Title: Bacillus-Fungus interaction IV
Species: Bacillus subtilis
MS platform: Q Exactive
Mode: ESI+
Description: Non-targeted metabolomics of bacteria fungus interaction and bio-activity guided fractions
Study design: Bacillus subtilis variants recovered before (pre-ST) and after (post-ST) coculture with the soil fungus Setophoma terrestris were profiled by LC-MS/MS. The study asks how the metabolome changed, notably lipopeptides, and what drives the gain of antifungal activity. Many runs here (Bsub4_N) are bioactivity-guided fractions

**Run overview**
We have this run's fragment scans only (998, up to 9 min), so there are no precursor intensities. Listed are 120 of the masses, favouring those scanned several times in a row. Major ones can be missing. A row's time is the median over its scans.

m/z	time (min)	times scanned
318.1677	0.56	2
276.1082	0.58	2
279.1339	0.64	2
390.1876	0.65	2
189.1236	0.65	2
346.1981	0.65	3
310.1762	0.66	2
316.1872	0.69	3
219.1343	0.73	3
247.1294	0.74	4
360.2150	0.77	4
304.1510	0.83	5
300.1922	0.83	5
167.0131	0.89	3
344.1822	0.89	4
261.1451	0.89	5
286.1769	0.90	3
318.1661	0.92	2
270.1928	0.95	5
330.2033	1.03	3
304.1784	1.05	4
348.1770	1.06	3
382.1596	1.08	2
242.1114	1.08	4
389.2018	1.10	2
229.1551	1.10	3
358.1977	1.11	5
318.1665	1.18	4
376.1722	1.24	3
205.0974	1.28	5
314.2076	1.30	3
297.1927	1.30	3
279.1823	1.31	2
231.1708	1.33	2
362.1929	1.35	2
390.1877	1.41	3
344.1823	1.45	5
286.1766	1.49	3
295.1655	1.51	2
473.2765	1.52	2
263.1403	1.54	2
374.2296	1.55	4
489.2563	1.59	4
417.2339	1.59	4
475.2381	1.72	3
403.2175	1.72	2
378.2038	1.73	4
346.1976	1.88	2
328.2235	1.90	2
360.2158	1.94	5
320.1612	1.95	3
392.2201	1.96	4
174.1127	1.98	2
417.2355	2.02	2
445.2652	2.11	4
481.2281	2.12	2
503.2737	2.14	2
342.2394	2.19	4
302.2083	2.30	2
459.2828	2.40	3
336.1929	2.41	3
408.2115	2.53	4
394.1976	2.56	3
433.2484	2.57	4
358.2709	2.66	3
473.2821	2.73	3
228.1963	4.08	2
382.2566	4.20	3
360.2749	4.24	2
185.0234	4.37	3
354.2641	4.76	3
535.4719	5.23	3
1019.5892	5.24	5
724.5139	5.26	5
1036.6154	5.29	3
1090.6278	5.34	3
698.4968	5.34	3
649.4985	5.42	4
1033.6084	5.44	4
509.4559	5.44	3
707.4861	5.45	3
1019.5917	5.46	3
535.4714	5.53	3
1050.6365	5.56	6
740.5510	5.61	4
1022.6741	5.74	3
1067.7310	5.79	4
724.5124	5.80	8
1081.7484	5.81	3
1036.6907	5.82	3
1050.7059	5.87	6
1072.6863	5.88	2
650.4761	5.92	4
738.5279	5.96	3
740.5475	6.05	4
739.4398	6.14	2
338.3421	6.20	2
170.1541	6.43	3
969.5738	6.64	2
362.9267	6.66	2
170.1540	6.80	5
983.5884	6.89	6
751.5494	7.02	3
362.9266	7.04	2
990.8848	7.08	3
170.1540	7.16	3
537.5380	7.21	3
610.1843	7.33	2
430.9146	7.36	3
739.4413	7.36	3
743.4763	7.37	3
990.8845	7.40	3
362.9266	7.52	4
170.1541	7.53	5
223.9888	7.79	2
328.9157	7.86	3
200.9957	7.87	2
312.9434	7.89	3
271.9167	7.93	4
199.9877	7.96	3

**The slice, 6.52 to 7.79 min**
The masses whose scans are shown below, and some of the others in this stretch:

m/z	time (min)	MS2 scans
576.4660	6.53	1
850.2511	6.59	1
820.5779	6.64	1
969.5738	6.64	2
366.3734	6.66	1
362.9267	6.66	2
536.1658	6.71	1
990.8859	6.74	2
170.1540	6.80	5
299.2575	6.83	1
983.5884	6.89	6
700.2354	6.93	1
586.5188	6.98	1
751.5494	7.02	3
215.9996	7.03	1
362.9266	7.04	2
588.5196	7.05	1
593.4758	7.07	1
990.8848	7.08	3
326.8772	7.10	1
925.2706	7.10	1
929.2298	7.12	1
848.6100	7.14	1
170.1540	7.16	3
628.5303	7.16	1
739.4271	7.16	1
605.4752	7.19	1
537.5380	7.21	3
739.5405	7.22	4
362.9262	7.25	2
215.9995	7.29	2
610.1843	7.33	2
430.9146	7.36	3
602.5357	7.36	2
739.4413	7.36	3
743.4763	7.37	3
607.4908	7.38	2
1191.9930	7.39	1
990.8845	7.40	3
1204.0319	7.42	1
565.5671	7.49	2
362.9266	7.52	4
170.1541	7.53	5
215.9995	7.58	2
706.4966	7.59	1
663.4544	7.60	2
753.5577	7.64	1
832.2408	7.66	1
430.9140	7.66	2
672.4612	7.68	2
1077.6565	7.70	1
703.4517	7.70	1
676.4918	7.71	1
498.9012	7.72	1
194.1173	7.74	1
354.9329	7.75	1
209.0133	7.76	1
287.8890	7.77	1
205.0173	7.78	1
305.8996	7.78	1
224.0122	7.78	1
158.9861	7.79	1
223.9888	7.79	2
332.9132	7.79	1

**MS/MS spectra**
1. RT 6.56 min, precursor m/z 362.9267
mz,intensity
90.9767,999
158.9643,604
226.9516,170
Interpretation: Likely salt cluster ion.

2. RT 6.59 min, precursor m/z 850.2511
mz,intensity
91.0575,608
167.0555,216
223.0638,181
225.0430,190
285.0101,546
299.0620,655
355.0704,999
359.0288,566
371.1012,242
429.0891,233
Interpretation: Likely siloxane background ion.

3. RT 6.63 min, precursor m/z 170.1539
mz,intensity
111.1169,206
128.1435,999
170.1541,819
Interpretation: C10H20NO+; most likely C10H19NO as [M+H]+. No structure assigned.
Annotated peaks:
  170.1541 C10H20NO+ (precursor)
  128.1435 C8H18N+
  111.1169 C8H15+

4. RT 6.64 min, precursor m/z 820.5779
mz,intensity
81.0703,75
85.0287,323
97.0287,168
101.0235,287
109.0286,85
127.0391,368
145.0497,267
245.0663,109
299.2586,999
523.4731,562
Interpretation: Fragments with one fitting formula: 127.0391 C6H7O3+, 109.0286 C6H5O2+, 101.0235 C4H5O3+, 97.0287 C5H5O2+, 85.0287 C4H5O2+, 81.0703 C6H9+.

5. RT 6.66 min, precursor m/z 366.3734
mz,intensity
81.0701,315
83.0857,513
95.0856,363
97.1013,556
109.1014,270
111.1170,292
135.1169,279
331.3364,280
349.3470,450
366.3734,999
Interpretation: C24H48NO+; most likely C24H47NO as [M+H]+. No structure assigned. Class: Fatty Acyls.
Annotated peaks:
  366.3734 C24H48NO+ (precursor)
  349.3470 C24H45O+
  331.3364 C24H43+
  135.1169 C10H15+
  111.1170 C8H15+
  109.1014 C8H13+
  97.1013 C7H13+
  95.0856 C7H11+
  83.0857 C6H11+
  81.0701 C6H9+

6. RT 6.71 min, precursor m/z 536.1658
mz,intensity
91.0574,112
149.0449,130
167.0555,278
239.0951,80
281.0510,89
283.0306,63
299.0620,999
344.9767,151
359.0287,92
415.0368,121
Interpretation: Likely siloxane background ion.

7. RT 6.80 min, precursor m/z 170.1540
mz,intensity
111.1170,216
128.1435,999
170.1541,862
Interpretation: C10H20NO+; most likely C10H19NO as [M+H]+. No structure assigned.
Annotated peaks:
  170.1541 C10H20NO+ (precursor)
  128.1435 C8H18N+
  111.1170 C8H15+

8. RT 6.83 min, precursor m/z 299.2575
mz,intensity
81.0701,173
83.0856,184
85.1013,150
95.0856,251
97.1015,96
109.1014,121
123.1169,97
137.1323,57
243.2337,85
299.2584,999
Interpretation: Tentatively the lipid MG 15:0 (C18H36O4, [M+H-H2O]+).
Annotated peaks:
  299.2584 C18H35O3+ (precursor)
  137.1323 C10H17+
  123.1169 C9H15+
  109.1014 C8H13+
  97.1015 C7H13+
  95.0856 C7H11+
  85.1013 C6H13+
  83.0856 C6H11+
  81.0701 C6H9+

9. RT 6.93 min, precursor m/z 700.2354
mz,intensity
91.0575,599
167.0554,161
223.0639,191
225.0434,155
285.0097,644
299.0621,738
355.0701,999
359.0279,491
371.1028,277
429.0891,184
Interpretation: Likely siloxane background ion.

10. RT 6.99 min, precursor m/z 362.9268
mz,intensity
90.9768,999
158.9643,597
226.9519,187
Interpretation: Likely salt cluster ion.

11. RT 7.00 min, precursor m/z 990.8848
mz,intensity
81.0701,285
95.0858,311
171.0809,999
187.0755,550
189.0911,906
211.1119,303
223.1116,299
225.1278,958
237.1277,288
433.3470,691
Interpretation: Fragments with one fitting formula: 95.0858 C7H11+, 81.0701 C6H9+.

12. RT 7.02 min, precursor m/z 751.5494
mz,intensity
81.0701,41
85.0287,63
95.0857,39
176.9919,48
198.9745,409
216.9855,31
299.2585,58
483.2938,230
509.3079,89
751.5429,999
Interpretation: Fragments with one fitting formula: 95.0857 C7H11+, 85.0287 C4H5O2+, 81.0701 C6H9+.

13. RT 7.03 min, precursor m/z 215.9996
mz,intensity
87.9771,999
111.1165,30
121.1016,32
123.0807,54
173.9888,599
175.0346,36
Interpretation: Neutral losses: C2H2O to 173.9888.

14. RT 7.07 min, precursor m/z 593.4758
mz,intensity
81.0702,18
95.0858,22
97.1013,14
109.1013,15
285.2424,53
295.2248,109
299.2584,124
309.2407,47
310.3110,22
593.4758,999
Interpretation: Ion formula probably C34H66NaO6+.
Annotated peaks:
  593.4758 C34H66NaO6+ (precursor)
  309.2407 C17H34NaO3+
  299.2584 C18H35O3+
  295.2248 C16H32NaO3+
  285.2424 C17H33O3+
  109.1013 C8H13+
  97.1013 C7H13+
  95.0858 C7H11+
  81.0702 C6H9+

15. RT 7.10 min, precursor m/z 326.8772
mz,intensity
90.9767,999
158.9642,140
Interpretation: Probably not a sample metabolite as such: salt cluster ion, C2H6O6Cl2Na4K+.

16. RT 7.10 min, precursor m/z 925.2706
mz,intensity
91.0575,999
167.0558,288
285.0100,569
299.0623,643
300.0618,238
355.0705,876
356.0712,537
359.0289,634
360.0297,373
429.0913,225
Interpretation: Likely siloxane background ion.

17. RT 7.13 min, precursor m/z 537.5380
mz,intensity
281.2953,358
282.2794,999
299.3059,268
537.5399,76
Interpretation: Likely N-[2-(hexadecanoylamino)ethyl]hexadecanamide, CCCCCCCCCCCCCCCC(=O)NCCNC(=O)CCCCCCCCCCCCCCC or a close isomer (C34H68N2O2, [M+H]+). Class: Fatty Acyls.
Annotated peaks:
  537.5399 C34H69N2O2+ (precursor)
  299.3059 C18H39N2O+
  282.2794 C18H36NO+
  281.2953 C18H37N2+

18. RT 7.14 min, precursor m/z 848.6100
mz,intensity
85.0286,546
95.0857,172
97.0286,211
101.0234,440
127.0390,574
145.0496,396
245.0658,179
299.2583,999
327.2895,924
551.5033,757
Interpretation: Fragments with one fitting formula: 127.0390 C6H7O3+, 101.0234 C4H5O3+, 97.0286 C5H5O2+, 95.0857 C7H11+, 85.0286 C4H5O2+.

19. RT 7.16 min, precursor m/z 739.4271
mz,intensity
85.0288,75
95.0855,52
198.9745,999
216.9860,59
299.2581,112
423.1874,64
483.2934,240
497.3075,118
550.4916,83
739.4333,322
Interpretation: Fragments with one fitting formula: 95.0855 C7H11+, 85.0288 C4H5O2+.

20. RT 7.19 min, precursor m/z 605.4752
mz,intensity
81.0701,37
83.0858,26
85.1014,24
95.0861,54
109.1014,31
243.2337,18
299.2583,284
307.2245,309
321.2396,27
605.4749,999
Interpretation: Ion formula probably C35H66NaO6+.
Annotated peaks:
  605.4749 C35H66NaO6+ (precursor)
  321.2396 C18H34NaO3+
  307.2245 C17H32NaO3+
  299.2583 C18H35O3+
  109.1014 C8H13+
  95.0861 C7H11+
  85.1014 C6H13+
  83.0858 C6H11+
  81.0701 C6H9+

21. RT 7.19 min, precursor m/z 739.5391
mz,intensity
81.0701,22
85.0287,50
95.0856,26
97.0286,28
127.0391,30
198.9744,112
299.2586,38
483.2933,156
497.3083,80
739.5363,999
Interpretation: Fragments with one fitting formula: 127.0391 C6H7O3+, 97.0286 C5H5O2+, 95.0856 C7H11+, 85.0287 C4H5O2+, 81.0701 C6H9+.

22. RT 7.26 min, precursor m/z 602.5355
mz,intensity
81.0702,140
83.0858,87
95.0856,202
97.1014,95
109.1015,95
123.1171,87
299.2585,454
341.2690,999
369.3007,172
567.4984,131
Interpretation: C35H72NO6+; most likely C35H68O6 as [M+NH4]+. No structure assigned. Some main peaks are unassigned, so the spectrum may be mixed.

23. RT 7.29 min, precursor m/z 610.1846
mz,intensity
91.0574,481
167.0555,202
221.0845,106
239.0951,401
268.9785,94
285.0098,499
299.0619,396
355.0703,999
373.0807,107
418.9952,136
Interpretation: Likely siloxane background ion.

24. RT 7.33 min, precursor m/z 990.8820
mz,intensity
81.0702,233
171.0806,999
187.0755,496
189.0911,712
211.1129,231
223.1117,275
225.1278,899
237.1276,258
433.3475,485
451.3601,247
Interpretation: Fragments with one fitting formula: 81.0702 C6H9+.

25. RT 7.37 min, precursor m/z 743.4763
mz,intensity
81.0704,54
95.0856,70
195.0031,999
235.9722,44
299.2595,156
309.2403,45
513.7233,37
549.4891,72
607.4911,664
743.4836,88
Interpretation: Fragments with one fitting formula: 95.0856 C7H11+, 81.0704 C6H9+.

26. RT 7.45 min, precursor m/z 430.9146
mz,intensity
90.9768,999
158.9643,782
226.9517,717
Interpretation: Likely salt cluster ion.

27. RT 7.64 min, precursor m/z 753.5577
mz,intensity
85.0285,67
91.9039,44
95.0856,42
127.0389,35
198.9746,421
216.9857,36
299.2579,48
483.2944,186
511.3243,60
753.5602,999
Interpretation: Fragments with one fitting formula: 95.0856 C7H11+, 85.0285 C4H5O2+.

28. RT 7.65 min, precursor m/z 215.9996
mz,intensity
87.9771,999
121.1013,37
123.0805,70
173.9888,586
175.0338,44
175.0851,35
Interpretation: Neutral losses: C2H2O to 173.9888.

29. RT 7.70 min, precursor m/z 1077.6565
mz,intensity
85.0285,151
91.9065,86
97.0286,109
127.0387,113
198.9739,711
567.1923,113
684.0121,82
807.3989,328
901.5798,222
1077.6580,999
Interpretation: Fragments with one fitting formula: 97.0286 C5H5O2+, 85.0285 C4H5O2+.

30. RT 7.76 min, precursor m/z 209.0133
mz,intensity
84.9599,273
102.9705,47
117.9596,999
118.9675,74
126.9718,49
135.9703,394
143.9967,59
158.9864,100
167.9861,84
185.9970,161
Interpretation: Likely inorganic or metal-containing ion.

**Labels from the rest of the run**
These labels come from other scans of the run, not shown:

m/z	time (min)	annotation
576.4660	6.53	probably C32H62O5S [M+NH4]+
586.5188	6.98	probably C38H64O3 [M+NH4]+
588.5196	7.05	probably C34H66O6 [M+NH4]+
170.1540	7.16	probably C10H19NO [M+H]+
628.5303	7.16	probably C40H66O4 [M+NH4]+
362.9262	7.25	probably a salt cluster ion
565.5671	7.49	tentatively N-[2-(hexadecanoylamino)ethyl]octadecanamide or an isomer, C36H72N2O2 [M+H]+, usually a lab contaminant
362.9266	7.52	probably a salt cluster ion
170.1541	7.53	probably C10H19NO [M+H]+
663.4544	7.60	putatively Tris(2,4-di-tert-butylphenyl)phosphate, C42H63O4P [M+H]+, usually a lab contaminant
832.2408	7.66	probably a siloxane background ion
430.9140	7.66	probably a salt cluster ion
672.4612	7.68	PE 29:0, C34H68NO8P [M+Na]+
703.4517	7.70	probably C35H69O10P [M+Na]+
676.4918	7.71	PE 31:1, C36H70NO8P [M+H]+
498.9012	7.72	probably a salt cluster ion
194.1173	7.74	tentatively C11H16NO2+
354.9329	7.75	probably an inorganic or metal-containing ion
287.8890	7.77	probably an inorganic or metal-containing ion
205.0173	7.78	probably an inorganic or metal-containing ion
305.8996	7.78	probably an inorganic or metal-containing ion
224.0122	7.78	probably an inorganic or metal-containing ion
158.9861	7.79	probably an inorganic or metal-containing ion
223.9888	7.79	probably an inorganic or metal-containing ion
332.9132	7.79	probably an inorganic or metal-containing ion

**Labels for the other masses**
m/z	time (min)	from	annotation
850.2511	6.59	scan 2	probably a siloxane background ion
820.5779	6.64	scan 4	no label
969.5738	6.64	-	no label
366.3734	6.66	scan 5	probably C24H47NO [M+H]+
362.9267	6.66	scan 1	probably a salt cluster ion
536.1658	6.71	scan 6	probably a siloxane background ion
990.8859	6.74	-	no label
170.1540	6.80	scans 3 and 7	probably C10H19NO [M+H]+
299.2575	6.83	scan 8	tentatively MG 15:0, C18H36O4 [M+H-H2O]+
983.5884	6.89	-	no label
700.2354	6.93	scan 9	probably a siloxane background ion
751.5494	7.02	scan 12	no label
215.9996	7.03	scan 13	no label
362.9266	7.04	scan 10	probably a salt cluster ion
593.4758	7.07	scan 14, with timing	probably [M+Na]+ of the molecule that gives 588.5196 (C34H66O6)
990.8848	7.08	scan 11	no label
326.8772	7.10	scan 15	probably a salt cluster ion
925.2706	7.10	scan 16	probably a siloxane background ion
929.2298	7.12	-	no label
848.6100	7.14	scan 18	no label
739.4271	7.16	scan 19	no label
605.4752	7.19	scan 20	tentatively C35H66NaO6+
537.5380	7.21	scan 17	likely N-[2-(hexadecanoylamino)ethyl]hexadecanamide or an isomer, C34H68N2O2 [M+H]+, usually a lab contaminant
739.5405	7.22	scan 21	no label
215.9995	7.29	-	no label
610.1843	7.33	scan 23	probably a siloxane background ion
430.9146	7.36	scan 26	probably a salt cluster ion
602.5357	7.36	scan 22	probably C35H68O6 [M+NH4]+ (the spectrum may be mixed)
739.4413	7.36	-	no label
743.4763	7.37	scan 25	no label
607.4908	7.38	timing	probably [M+Na]+ of the molecule that gives 602.5357 (C35H68O6)
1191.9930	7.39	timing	probably [2M+Na]+ of the molecule that gives 602.5357 (C35H68O6)
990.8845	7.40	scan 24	no label
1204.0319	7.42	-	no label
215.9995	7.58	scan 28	no label
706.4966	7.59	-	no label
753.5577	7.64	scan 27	no label
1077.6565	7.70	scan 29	no label
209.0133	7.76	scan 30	probably an inorganic or metal-containing ion

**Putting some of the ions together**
- At 7.05 min, 2 masses probably come from one molecule, C34H66O6: 588.5196 [M+NH4]+ and 593.4758 [M+Na]+.
- At 7.36 min, 3 masses probably come from one molecule, C35H68O6: 602.5357 [M+NH4]+, 607.4908 [M+Na]+ and 1191.9930 [2M+Na]+.